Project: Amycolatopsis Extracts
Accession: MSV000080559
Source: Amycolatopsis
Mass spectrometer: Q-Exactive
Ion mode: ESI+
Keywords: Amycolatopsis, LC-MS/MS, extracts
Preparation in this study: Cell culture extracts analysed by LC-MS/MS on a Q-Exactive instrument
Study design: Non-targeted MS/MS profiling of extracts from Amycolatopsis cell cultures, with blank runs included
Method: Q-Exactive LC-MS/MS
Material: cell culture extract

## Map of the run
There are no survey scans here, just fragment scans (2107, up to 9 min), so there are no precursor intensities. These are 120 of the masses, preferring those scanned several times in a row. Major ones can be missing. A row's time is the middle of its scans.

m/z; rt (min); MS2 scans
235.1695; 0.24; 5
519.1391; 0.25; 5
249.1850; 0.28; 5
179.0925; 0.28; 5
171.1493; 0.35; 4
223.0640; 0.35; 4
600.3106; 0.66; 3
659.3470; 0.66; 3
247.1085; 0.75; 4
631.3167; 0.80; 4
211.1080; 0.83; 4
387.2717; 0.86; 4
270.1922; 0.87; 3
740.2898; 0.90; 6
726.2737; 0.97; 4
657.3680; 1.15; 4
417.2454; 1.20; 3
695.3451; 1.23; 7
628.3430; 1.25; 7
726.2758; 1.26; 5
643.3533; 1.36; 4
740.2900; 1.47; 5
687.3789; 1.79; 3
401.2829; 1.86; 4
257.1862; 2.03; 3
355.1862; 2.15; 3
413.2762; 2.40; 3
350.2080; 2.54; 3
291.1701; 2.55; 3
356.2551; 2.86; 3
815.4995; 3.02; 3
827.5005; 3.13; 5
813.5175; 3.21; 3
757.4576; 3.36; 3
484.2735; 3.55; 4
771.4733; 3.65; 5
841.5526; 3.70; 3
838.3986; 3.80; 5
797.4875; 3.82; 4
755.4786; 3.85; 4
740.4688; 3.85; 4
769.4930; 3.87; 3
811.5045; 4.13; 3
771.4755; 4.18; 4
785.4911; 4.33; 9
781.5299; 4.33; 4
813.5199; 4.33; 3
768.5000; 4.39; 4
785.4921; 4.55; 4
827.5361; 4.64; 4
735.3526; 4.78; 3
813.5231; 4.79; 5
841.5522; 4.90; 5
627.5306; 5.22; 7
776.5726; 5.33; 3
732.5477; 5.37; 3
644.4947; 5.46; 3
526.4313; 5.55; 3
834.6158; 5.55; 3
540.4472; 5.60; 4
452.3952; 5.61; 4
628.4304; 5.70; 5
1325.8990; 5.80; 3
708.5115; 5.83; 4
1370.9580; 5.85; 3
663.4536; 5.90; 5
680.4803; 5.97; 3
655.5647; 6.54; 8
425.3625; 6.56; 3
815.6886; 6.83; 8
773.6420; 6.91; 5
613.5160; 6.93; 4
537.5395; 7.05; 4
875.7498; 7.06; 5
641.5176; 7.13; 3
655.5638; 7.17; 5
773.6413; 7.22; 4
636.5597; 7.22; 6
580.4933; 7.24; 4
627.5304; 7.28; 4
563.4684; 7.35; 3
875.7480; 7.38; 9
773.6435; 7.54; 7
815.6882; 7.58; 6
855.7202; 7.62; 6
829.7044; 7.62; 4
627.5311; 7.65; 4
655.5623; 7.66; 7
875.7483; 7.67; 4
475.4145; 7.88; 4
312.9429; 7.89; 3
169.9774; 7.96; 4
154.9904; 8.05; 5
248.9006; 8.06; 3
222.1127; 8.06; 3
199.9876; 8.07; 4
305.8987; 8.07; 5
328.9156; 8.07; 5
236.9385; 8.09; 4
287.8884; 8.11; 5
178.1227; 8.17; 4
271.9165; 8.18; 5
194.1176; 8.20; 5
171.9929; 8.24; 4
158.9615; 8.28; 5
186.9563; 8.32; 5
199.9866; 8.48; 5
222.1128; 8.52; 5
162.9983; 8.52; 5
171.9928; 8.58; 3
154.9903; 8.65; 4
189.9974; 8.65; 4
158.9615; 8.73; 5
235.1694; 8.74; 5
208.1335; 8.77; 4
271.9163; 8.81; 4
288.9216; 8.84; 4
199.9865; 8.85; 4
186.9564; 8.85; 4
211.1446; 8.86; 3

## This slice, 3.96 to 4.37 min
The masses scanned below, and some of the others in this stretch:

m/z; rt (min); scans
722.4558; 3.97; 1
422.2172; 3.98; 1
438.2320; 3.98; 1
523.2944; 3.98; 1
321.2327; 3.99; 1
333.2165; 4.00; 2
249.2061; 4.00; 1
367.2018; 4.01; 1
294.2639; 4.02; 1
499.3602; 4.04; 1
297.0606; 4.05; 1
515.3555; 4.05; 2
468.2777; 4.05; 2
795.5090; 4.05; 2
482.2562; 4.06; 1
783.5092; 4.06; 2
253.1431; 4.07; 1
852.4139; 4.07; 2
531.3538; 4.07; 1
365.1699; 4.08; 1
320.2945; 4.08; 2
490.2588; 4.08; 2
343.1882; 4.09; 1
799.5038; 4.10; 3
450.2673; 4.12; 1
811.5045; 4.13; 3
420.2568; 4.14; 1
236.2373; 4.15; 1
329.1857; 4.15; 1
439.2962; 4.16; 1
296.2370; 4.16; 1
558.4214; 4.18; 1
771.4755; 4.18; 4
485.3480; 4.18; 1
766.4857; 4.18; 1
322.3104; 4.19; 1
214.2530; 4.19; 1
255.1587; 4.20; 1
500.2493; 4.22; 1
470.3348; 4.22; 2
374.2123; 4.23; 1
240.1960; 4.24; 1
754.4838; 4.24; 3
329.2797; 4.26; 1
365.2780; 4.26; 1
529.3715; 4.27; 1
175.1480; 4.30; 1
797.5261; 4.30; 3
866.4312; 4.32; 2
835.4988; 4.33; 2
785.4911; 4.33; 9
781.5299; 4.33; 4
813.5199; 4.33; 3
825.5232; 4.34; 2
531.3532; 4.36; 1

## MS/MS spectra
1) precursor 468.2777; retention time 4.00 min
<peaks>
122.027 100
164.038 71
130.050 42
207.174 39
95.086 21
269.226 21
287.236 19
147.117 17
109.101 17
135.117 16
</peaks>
Ion C25H42NO5S+, likely [M+H]+ of C25H41NO5S; structure open. (p = 0.78).
Annotated peaks: 95.086 C7H11+; 109.101 C8H13+; 122.027 C3H8NO2S+; 130.050 C5H8NO3+; 135.117 C10H15+; 147.117 C11H15+; 164.038 C5H10NO3S+; 207.174 C14H23O+; 269.226 C20H29+; 287.236 C20H31O+

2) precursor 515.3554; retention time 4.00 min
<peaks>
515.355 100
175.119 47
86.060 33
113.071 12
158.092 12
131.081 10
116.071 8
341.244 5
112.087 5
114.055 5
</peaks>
Ion C24H47N6O6+, likely [M+H]+ of C24H46N6O6; structure open. (p = 0.95). Class: Carboxylic acids and derivatives.
Annotated peaks: 86.060 C4H8NO+; 112.087 C5H10N3+; 113.071 C5H9N2O+; 114.055 C5H8NO2+; 116.071 C5H10NO2+; 131.081 C5H11N2O2+; 158.092 C6H12N3O2+; 175.119 C6H15N4O2+; 341.244 C18H33N2O4+; 515.355 C24H47N6O6+ (precursor)

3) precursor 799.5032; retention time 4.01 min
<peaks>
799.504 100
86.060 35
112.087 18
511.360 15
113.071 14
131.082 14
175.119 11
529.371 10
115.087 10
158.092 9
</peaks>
Ion C36H67N10O10+, likely [M+H]+ of C36H66N10O10; structure open. (p = 0.86). Class: Carboxylic acids and derivatives.
Ranked candidates for C36H66N10O10 [M+H]+: CCCCCCCCCCCCC(=O)NC(CCCN(O)C=O)C(=O)NC(CCCNC(=N)N)C(=O)N(O)CCCC1NC(=O)C(CCCN(O)C=O)NC1=O (in silico): 7%; CC(C)CCCCCCCCCC(=O)NC(CCCN(O)C=O)C(=O)NC(CCCNC(=N)N)C(=O)N(O)CCCC1NC(=O)C(CCCN(O)C=O)NC1=O (in silico): 5%; CCC(C)CCCCCCCCC(=O)NC(CCCN(O)C=O)C(=O)NC(CCCNC(=N)N)C(=O)N(O)CCCC1NC(=O)C(CCCN(O)C=O)NC1=O (in silico): 3%; not listed: 85%
Annotated peaks: 86.060 C4H8NO+; 112.087 C5H10N3+; 113.071 C5H9N2O+; 115.087 C5H11N2O+; 131.082 C5H11N2O2+; 158.092 C6H12N3O2+; 175.119 C6H15N4O2+; 799.504 C36H67N10O10+ (precursor)

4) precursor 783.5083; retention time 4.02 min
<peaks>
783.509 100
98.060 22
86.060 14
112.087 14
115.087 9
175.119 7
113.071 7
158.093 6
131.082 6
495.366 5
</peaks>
Ion C36H67N10O9+, likely [M+H]+ of C36H66N10O9; structure open. (p = 0.86). Class: Carboxylic acids and derivatives.
Annotated peaks: 86.060 C4H8NO+; 98.060 C5H8NO+; 112.087 C5H10N3+; 113.071 C5H9N2O+; 115.087 C5H11N2O+; 131.082 C5H11N2O2+; 158.093 C6H12N3O2+; 175.119 C6H15N4O2+; 783.509 C36H67N10O9+ (precursor)

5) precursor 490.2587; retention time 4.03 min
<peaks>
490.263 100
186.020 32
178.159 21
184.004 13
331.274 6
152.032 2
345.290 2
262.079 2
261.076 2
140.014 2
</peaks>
Comes out with scan 1, and the two masses fit one molecule, C25H41NO5S, as [M+H]+ there and [M+Na]+ here. That would make the ion C25H41NNaO5S+.
Ranked candidates for C25H41NO5S [M+Na]+: Cyslabdan, C=CC(C)=CCC1C2(C)CCCC(C)(C)C2CC(O)C1(O)CSCC(NC(C)=O)C(=O)O: 25%; not listed: 75%
Annotated peaks: 140.014 C4H7NNaOS+; 152.032 C5H7NNaO3+; 178.159 C12H20N+; 490.263 C25H41NNaO5S+ (precursor)

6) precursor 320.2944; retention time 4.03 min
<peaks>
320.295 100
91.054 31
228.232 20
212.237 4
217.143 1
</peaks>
Ion C21H38NO+, likely [M]+ of C21H38NO; structure open. (p = 0.92). Class: Benzene and substituted derivatives.
Ranked candidates for C21H38NO [M]+: benzyl-(12-hydroxydodecyl)-dimethylazanium, C[N+](C)(CCCCCCCCCCCCO)Cc1ccccc1: 48%; benzyl-(2-hydroxydodecyl)-dimethylazanium, CCCCCCCCCCC(O)C[N+](C)(C)Cc1ccccc1: 12%; benzyl-(11-hydroxydodecyl)-dimethylazanium, CC(O)CCCCCCCCCC[N+](C)(C)Cc1ccccc1: 10%; not listed: 30%
Annotated peaks: 91.054 C7H7+; 212.237 C14H30N+; 228.232 C14H30NO+ (C7H8 lost); 320.295 C21H38NO+ (precursor)

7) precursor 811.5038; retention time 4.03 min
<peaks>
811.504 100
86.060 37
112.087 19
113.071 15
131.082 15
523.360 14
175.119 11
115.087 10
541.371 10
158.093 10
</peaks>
Fragments with one fitting formula: 131.082 C5H11N2O2+, 115.087 C5H11N2O+, 113.071 C5H9N2O+, 86.060 C4H8NO+.

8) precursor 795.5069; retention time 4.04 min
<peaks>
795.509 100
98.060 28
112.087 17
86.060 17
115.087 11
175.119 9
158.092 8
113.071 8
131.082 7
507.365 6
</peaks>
Fragments with one fitting formula: 131.082 C5H11N2O2+, 115.087 C5H11N2O+, 113.071 C5H9N2O+, 86.060 C4H8NO+.

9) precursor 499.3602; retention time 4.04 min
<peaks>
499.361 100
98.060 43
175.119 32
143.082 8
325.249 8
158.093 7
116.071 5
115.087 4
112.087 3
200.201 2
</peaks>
Best ion formula, uncertain: C24H47N6O5+. (p = 0.63).
Annotated peaks: 98.060 C5H8NO+; 112.087 C5H10N3+; 115.087 C5H11N2O+; 116.071 C5H10NO2+; 143.082 C6H11N2O2+; 158.093 C6H12N3O2+; 175.119 C6H15N4O2+; 200.201 C12H26NO+; 325.249 C18H33N2O3+; 499.361 C24H47N6O5+ (precursor)

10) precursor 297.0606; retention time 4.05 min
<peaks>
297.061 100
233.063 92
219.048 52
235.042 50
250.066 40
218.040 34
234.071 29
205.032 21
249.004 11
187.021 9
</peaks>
Best ion formula, uncertain: C14H17O3S2+. (p = 0.67).
Annotated peaks: 187.021 C11H7OS+; 205.032 C11H9O2S+ (C3H8OS lost); 218.040 C12H10O2S+•; 219.048 C12H11O2S+ (C2H6OS lost); 233.063 C13H13O2S+ (CH4OS lost); 234.071 C13H14O2S+•; 235.042 C12H11O3S+ (C2H6S lost); 249.004 C12H9O2S2+; 250.066 C13H14O3S+•; 297.061 C14H17O3S2+ (precursor)

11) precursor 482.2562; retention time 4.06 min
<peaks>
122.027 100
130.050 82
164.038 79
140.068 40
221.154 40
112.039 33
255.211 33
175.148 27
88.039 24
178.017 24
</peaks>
Fragments with one fitting formula: 130.050 C5H8NO3+, 112.039 C5H6NO2+, 88.039 C3H6NO2+. Tentative formulas, best first: C25H40NO6S+, score 0.39.

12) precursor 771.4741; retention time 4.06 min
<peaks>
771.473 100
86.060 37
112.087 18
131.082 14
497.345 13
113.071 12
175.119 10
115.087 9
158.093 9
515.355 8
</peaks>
Best ion formula, uncertain: C34H63N10O10+. (p = 0.79).
Annotated peaks: 86.060 C4H8NO+; 112.087 C5H10N3+; 113.071 C5H9N2O+; 115.087 C5H11N2O+; 131.082 C5H11N2O2+; 158.093 C6H12N3O2+; 175.119 C6H15N4O2+; 771.473 C34H63N10O10+ (precursor)

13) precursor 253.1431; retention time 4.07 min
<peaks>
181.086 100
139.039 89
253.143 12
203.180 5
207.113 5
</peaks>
Best ion formula, uncertain: C14H21O4+. (p = 0.90).
Annotated peaks: 139.039 C7H7O3+; 181.086 C10H13O3+ (C4H8O lost); 253.143 C14H21O4+ (precursor)

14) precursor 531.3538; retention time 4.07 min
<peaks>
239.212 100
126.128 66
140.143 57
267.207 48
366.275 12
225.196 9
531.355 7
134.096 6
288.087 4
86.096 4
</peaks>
Ion C29H47N4O5+, likely [M+H]+ of C29H46N4O5; structure open. (p = 0.77).
Annotated peaks: 86.096 C5H12N+; 126.128 C8H16N+; 134.096 C9H12N+; 140.143 C9H18N+; 225.196 C13H25N2O+; 239.212 C14H27N2O+; 267.207 C15H27N2O2+; 288.087 C15H14NO5+; 366.275 C20H36N3O3+; 531.355 C29H47N4O5+ (precursor)

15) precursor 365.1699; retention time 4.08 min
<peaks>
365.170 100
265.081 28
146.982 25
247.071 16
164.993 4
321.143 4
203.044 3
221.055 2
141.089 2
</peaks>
Likely bis(2-butoxyethyl) 2-hydroxyethyl phosphate, CCCCOCCOP(=O)(OCCO)OCCOCCCC (C14H31O7P, [M+Na]+). (p = 0.74). Class: Organic phosphoric acids and derivatives.
Ranked candidates for C14H31O7P [M+Na]+: bis(2-butoxyethyl) 2-hydroxyethyl phosphate, CCCCOCCOP(=O)(OCCO)OCCOCCCC: 74%; not listed: 26%
Annotated peaks: 141.089 C6H14NaO2+; 146.982 C2H5NaO4P+; 164.993 C2H7NaO5P+; 203.044 C6H13NaO4P+; 221.055 C6H15NaO5P+; 247.071 C8H17NaO5P+; 265.081 C8H19NaO6P+; 321.143 C12H27NaO6P+ (C2H4O lost); 365.170 C14H31NaO7P+ (precursor)

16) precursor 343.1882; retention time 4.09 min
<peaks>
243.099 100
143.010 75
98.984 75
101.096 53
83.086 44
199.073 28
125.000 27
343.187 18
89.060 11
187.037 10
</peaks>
Comes out with scan 15, and together they fit one molecule, C14H31O7P, as [M+Na]+ there and [M+H]+ here. So this ion is probably C14H32O7P+.
Ranked candidates for C14H31O7P [M+H]+: bis(2-butoxyethyl) 2-hydroxyethyl phosphate, CCCCOCCOP(=O)(OCCO)OCCOCCCC: 59%; CCCCOCCOCCOP(=O)(O)OCCOCCCC (in silico): 5%; not listed: 36%
Annotated peaks: 83.086 C6H11+; 89.060 C4H9O2+; 98.984 H4O4P+; 101.096 C6H13O+; 125.000 C2H6O4P+; 143.010 C2H8O5P+; 187.037 C4H12O6P+; 199.073 C6H16O5P+; 243.099 C8H20O6P+; 343.187 C14H32O7P+ (precursor)

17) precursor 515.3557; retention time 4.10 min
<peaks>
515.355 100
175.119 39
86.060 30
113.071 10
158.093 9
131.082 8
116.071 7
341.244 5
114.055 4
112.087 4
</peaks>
Ion C24H47N6O6+, likely [M+H]+ of C24H46N6O6; structure open. (p = 0.95). Class: Carboxylic acids and derivatives.
Annotated peaks: 86.060 C4H8NO+; 112.087 C5H10N3+; 113.071 C5H9N2O+; 114.055 C5H8NO2+; 116.071 C5H10NO2+; 131.082 C5H11N2O2+; 158.093 C6H12N3O2+; 175.119 C6H15N4O2+; 341.244 C18H33N2O4+; 515.355 C24H47N6O6+ (precursor)

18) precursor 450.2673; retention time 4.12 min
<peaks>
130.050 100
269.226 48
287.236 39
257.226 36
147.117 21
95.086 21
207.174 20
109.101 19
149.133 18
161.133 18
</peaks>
Elutes with scan 1, and the two masses fit one molecule, C25H41NO5S, as [M+H]+ there and [M+H-H2O]+ here. The ion is then C25H40NO4S+.
Annotated peaks: 95.086 C7H11+; 109.101 C8H13+; 130.050 C5H8NO3+; 147.117 C11H15+; 149.133 C11H17+; 161.133 C12H17+; 207.174 C14H23O+; 257.226 C19H29+; 269.226 C20H29+; 287.236 C20H31O+

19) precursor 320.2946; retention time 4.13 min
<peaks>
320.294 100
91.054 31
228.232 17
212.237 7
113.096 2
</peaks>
Ion C21H38NO+, likely [M]+ of C21H38NO; structure open. (p = 0.91). Class: Benzene and substituted derivatives.
Ranked candidates for C21H38NO [M]+: benzyl-(12-hydroxydodecyl)-dimethylazanium, C[N+](C)(CCCCCCCCCCCCO)Cc1ccccc1: 48%; benzyl-(2-hydroxydodecyl)-dimethylazanium, CCCCCCCCCCC(O)C[N+](C)(C)Cc1ccccc1: 12%; benzyl-(11-hydroxydodecyl)-dimethylazanium, CC(O)CCCCCCCCCC[N+](C)(C)Cc1ccccc1: 10%; not listed: 30%
Annotated peaks: 91.054 C7H7+; 113.096 C7H13O+; 212.237 C14H30N+; 228.232 C14H30NO+ (C7H8 lost); 320.294 C21H38NO+ (precursor)

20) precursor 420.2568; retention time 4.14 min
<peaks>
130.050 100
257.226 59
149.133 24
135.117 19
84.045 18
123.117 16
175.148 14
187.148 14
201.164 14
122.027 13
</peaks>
Ion C24H38NO3S+, likely [M+H]+ of C24H37NO3S; structure open. (p = 0.75). Class: Prenol lipids.
Ranked candidates for C24H37NO3S [M+H]+: CC(=O)NC(CSCC#CCCC=C(C)CCC=C(C)CCC=C(C)C)C(=O)O: 48%; not listed: 52%
Annotated peaks: 84.045 C4H6NO+; 122.027 C3H8NO2S+; 123.117 C9H15+; 130.050 C5H8NO3+; 135.117 C10H15+; 149.133 C11H17+; 175.148 C13H19+; 187.148 C14H19+; 201.164 C15H21+; 257.226 C19H29+

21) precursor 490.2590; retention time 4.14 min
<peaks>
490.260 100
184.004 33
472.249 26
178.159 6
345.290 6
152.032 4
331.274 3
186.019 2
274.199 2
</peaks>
Elutes with scan 1, and the two masses fit one molecule, C25H41NO5S, as [M+H]+ there and [M+Na]+ here. The ion is then C25H41NNaO5S+.
Ranked candidates for C25H41NO5S [M+Na]+: Cyslabdan, C=CC(C)=CCC1C2(C)CCCC(C)(C)C2CC(O)C1(O)CSCC(NC(C)=O)C(=O)O: 31%; not listed: 69%
Annotated peaks: 152.032 C5H7NNaO3+; 178.159 C12H20N+; 472.249 C25H39NNaO4S+ (H2O lost); 490.260 C25H41NNaO5S+ (precursor)

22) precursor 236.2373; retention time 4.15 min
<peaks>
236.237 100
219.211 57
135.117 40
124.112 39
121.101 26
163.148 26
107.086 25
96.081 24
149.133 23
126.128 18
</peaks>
The ion is C16H30N+. (p = 0.99).
Annotated peaks: 96.081 C6H10N+; 107.086 C8H11+; 121.101 C9H13+; 124.112 C8H14N+; 126.128 C8H16N+; 135.117 C10H15+; 149.133 C11H17+ (C5H13N lost); 163.148 C12H19+ (C4H11N lost); 219.211 C16H27+ (NH3 lost); 236.237 C16H30N+ (precursor)

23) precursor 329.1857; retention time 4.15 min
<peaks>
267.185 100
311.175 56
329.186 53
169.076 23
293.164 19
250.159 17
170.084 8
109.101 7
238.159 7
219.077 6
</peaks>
Ion C19H25N2O3+, likely [M+H]+ of C19H24N2O3; structure open. (p = 0.83).
Annotated peaks: 109.101 C8H13+; 169.076 C11H9N2+; 219.077 C11H11N2O3+; 238.159 C17H20N+ (C2H5NO3 lost); 250.159 C18H20N+ (CH5NO3 lost); 267.185 C18H23N2+ (CH2O3 lost); 293.164 C19H21N2O+ (2 H2O lost); 311.175 C19H23N2O2+ (H2O lost); 329.186 C19H25N2O3+ (precursor)

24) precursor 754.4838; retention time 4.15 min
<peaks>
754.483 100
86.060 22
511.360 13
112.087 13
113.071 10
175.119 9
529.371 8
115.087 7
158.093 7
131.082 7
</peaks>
Fragments with one fitting formula: 131.082 C5H11N2O2+, 115.087 C5H11N2O+, 113.071 C5H9N2O+, 86.060 C4H8NO+.

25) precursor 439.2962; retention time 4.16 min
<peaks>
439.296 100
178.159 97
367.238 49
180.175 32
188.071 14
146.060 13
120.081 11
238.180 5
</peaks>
The ion is C27H39N2O3+. (p = 0.97).
Annotated peaks: 120.081 C8H10N+; 146.060 C9H8NO+; 178.159 C12H20N+; 180.175 C12H22N+; 188.071 C11H10NO2+; 238.180 C14H24NO2+; 367.238 C23H31N2O2+ (C4H8O lost); 439.296 C27H39N2O3+ (precursor)

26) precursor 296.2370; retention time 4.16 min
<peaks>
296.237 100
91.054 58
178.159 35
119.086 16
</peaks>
Ion C21H30N+, likely [M+H]+ of C21H29N; structure open. (p = 0.91). Class: Benzene and substituted derivatives.
Ranked candidates for C21H29N [M+H]+: CC(Cc1ccccc1)N(C)CCCCCc1ccccc1: 11%; 3-phenyl-N-(3-phenylpropyl)-N-propylpropan-1-amine, CCCN(CCCc1ccccc1)CCCc1ccccc1: 5%; 6-phenyl-N-(1-phenylpropan-2-yl)hexan-1-amine, CC(Cc1ccccc1)NCCCCCCc1ccccc1: 3%; not listed: 81%
Annotated peaks: 91.054 C7H7+; 119.086 C9H11+; 178.159 C12H20N+; 296.237 C21H30N+ (precursor)

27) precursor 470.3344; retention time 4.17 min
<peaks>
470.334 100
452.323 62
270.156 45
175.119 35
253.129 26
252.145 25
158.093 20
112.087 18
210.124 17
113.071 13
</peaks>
Best ion formula, uncertain: C22H48NO9+. This scan alone may not settle the call. (p = 0.75).
Annotated peaks: 252.145 C10H22NO6+; 253.129 C10H21O7+; 270.156 C10H24NO7+; 452.323 C22H46NO8+ (H2O lost); 470.334 C22H48NO9+ (precursor)

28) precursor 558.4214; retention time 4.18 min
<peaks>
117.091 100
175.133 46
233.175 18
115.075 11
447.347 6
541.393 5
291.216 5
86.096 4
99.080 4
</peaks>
[M+NH4]+ of C27H56O10; best candidate, uncertain: PPG (9), CC(O)COC(C)COC(C)COC(C)COC(C)COC(C)COC(C)COC(C)COC(C)CO. (p = 0.67). Class: Organooxygen compounds.
Ranked candidates for C27H56O10 [M+NH4]+: PPG (9), CC(O)COC(C)COC(C)COC(C)COC(C)COC(C)COC(C)COC(C)COC(C)CO: 67%; not listed: 33%
Annotated peaks: 99.080 C6H11O+; 115.075 C6H11O2+; 117.091 C6H13O2+; 175.133 C9H19O3+; 233.175 C12H25O4+; 291.216 C15H31O5+; 541.393 C27H57O10+ (NH3 lost)

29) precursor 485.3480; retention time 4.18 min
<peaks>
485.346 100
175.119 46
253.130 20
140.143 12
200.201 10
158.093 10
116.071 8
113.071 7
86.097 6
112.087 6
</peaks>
Ion C28H45N4O3+, likely [M+H]+ of C28H44N4O3; structure open. (p = 0.82).
Annotated peaks: 86.097 C5H12N+; 112.087 C5H10N3+; 113.071 C5H9N2O+; 116.071 C5H10NO2+; 140.143 C9H18N+; 158.093 C6H12N3O2+; 175.119 C6H15N4O2+; 200.201 C12H26NO+; 253.130 C11H17N4O3+; 485.346 C28H45N4O3+ (precursor)

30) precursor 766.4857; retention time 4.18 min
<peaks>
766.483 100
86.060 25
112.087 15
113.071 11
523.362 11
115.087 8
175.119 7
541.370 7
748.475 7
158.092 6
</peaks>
Neutral losses: H2O to 748.475. Fragments with one fitting formula: 115.087 C5H11N2O+, 113.071 C5H9N2O+, 86.060 C4H8NO+.

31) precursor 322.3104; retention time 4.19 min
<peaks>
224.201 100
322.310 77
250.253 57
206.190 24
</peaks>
The ion is C21H40NO+. (p = 0.99).
Annotated peaks: 206.190 C14H24N+; 224.201 C14H26NO+ (C7H14 lost); 250.253 C17H32N+ (C4H8O lost); 322.310 C21H40NO+ (precursor)

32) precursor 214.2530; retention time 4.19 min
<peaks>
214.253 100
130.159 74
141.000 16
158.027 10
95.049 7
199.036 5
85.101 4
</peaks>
Ion C14H32N+, likely [M+H]+ of C14H31N; structure open. (p = 0.89). Class: Organonitrogen compounds.
Ranked candidates for C14H31N [M+H]+: N-(3-methylpentan-2-yl)octan-1-amine, CCCCCCCCNC(C)C(C)CC: 37%; N-hexan-2-yloctan-1-amine, CCCCCCCCNC(C)CCCC: 4%; not listed: 59%
Annotated peaks: 85.101 C6H13+; 130.159 C8H20N+ (C6H12 lost); 214.253 C14H32N+ (precursor)

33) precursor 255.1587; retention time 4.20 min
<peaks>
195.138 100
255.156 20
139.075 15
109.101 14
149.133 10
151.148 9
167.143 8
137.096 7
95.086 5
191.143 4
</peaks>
The ion is C14H23O4+. (p = 0.99).
Annotated peaks: 95.086 C7H11+; 109.101 C8H13+; 137.096 C9H13O+; 139.075 C8H11O2+; 149.133 C11H17+; 151.148 C11H19+; 167.143 C11H19O+ (C3H4O3 lost); 191.143 C13H19O+ (CH2O2 + H2O lost); 195.138 C12H19O2+ (C2H4O2 lost)

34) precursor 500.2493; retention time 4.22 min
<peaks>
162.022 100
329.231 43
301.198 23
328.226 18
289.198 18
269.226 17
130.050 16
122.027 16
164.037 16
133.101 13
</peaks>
Fragments with one fitting formula: 133.101 C10H13+, 130.050 C5H8NO3+. Tentative formulas, best first: C25H42NO5S2+, score 0.11.

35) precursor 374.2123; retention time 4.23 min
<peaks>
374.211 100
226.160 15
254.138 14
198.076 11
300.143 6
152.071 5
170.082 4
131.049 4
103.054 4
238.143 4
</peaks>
Fragments with one fitting formula: 170.082 C8H12NO3+, 152.071 C8H10NO2+, 103.054 C8H7+.

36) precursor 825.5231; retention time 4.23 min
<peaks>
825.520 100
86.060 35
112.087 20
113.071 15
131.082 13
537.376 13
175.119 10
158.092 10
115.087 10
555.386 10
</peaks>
Fragments with one fitting formula: 131.082 C5H11N2O2+, 115.087 C5H11N2O+, 113.071 C5H9N2O+, 86.060 C4H8NO+.

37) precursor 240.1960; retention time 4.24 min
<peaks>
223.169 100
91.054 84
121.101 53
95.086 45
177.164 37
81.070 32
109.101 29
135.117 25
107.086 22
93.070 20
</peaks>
The ion is C14H26NO2+. (p = 0.99).
Annotated peaks: 81.070 C6H9+; 91.054 C7H7+; 93.070 C7H9+; 95.086 C7H11+; 107.086 C8H11+; 109.101 C8H13+; 121.101 C9H13+; 135.117 C10H15+; 177.164 C13H21+ (CH5NO2 lost); 223.169 C14H23O2+ (NH3 lost)

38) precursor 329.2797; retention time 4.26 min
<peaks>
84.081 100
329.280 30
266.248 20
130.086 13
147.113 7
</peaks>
Lauroyl Lysine, C18H36N2O3, [M+H]+, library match (level 2). SMILES CCCCCCCCCCCC(=O)NCCCCC(N)C(=O)O Branching and double-bond position are not determined by this spectrum. Class: Carboxylic acids and derivatives.
Annotated peaks: 84.081 C5H10N+; 130.086 C6H12NO2+; 147.113 C6H15N2O2+; 266.248 C17H32NO+ (CH5NO2 lost); 329.280 C18H37N2O3+ (precursor)

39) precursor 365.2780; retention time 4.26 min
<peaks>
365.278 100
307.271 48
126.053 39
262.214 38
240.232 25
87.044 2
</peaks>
[M+Na]+ of C19H38N2O3: Lauramidopropyl betaine, CCCCCCCCCCCC(=O)NCCC[N+](C)(C)CC(=O)[O-], or an isomer much like it. (p = 0.94). Class: Carboxylic acids and derivatives.
Annotated peaks: 87.044 C4H7O2+; 126.053 C4H9NNaO2+; 240.232 C15H30NO+; 262.214 C15H29NNaO+; 307.271 C17H36N2NaO+ (C2H2O2 lost); 365.278 C19H38N2NaO3+ (precursor)

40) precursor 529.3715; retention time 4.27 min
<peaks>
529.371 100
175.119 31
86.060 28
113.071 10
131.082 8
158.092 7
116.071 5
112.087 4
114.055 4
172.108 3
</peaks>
Ion C25H49N6O6+, likely [M+H]+ of C25H48N6O6; structure open. (p = 0.81).
Annotated peaks: 86.060 C4H8NO+; 112.087 C5H10N3+; 113.071 C5H9N2O+; 114.055 C5H8NO2+; 116.071 C5H10NO2+; 131.082 C5H11N2O2+; 158.092 C6H12N3O2+; 172.108 C7H14N3O2+; 175.119 C6H15N4O2+; 529.371 C25H49N6O6+ (precursor)

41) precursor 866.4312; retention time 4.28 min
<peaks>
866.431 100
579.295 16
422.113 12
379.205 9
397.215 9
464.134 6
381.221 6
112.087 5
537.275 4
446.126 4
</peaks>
Fragments with one fitting formula: 112.087 C5H10N3+.

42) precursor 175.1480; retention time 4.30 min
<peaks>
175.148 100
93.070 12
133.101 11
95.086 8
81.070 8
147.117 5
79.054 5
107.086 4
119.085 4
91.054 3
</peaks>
The ion is C13H19+. (p = 1.00).
Annotated peaks: 79.054 C6H7+ (C7H12 lost); 81.070 C6H9+ (C7H10 lost); 91.054 C7H7+ (C6H12 lost); 93.070 C7H9+ (C6H10 lost); 95.086 C7H11+ (C6H8 lost); 107.086 C8H11+ (C5H8 lost); 119.085 C9H11+ (C4H8 lost); 133.101 C10H13+ (C3H6 lost); 147.117 C11H15+ (C2H4 lost); 175.148 C13H19+ (precursor)

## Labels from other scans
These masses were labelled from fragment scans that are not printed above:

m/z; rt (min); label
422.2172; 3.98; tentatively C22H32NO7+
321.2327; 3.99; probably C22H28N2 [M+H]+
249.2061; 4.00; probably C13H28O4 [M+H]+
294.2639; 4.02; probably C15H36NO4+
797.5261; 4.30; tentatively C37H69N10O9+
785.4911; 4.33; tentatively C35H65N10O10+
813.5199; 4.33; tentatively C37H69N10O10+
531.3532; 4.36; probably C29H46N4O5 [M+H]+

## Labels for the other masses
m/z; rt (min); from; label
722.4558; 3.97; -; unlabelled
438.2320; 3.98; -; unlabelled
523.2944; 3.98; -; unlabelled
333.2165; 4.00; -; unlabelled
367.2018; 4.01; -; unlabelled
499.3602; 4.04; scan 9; tentatively C24H47N6O5+
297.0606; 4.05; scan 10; tentatively C14H17O3S2+
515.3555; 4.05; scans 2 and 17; probably C24H46N6O6 [M+H]+
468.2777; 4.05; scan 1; probably C25H41NO5S [M+H]+
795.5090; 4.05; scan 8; unlabelled
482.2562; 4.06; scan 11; unlabelled
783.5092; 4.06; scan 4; probably C36H66N10O9 [M+H]+
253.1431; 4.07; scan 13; tentatively C14H21O4+
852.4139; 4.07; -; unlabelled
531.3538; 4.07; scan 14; probably C29H46N4O5 [M+H]+
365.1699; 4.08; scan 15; likely bis(2-butoxyethyl) 2-hydroxyethyl phosphate, C14H31O7P [M+Na]+, usually a lab contaminant
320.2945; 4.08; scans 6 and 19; probably C21H38NO [M]+
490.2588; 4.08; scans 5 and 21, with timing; probably [M+Na]+ of the molecule that gives 468.2777 (C25H41NO5S)
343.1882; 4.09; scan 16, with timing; probably [M+H]+ of the molecule that gives 365.1699 (likely bis(2-butoxyethyl) 2-hydroxyethyl phosphate), usually a lab contaminant
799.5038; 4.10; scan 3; probably C36H66N10O10 [M+H]+
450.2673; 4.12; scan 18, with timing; probably [M+H-H2O]+ of the molecule that gives 468.2777 (C25H41NO5S)
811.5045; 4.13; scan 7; unlabelled
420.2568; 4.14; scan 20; probably C24H37NO3S [M+H]+
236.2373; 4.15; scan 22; C16H30N+
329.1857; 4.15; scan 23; probably C19H24N2O3 [M+H]+
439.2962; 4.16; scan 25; C27H39N2O3+
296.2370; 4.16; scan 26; probably C21H29N [M+H]+
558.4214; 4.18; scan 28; tentatively PPG (9), C27H56O10 [M+NH4]+, usually a lab contaminant
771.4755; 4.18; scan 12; tentatively C34H63N10O10+
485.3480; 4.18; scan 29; probably C28H44N4O3 [M+H]+
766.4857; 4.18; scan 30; unlabelled
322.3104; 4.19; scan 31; C21H40NO+
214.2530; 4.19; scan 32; probably C14H31N [M+H]+
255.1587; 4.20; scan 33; C14H23O4+
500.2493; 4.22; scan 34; unlabelled
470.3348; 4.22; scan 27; tentatively C22H48NO9+
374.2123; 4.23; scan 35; unlabelled
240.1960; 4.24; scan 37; C14H26NO2+
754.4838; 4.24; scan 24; unlabelled
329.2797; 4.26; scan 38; putatively Lauroyl Lysine or an isomer, C18H36N2O3 [M+H]+
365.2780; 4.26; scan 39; Lauramidopropyl betaine or an isomer, C19H38N2O3 [M+Na]+, usually a lab contaminant
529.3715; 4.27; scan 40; probably C25H48N6O6 [M+H]+
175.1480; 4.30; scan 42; C13H19+
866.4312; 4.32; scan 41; unlabelled
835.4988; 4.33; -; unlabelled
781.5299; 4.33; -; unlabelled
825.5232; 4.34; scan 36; unlabelled

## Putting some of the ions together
- At 4.05 min, 3 masses probably come from one molecule, C25H41NO5S: 468.2777 [M+H]+, 490.2588 [M+Na]+ and 450.2673 [M+H-H2O]+.
- At 4.08 min, 2 masses probably come from one molecule, likely bis(2-butoxyethyl) 2-hydroxyethyl phosphate (C14H31O7P), usually a lab contaminant: 365.1699 [M+Na]+ and 343.1882 [M+H]+.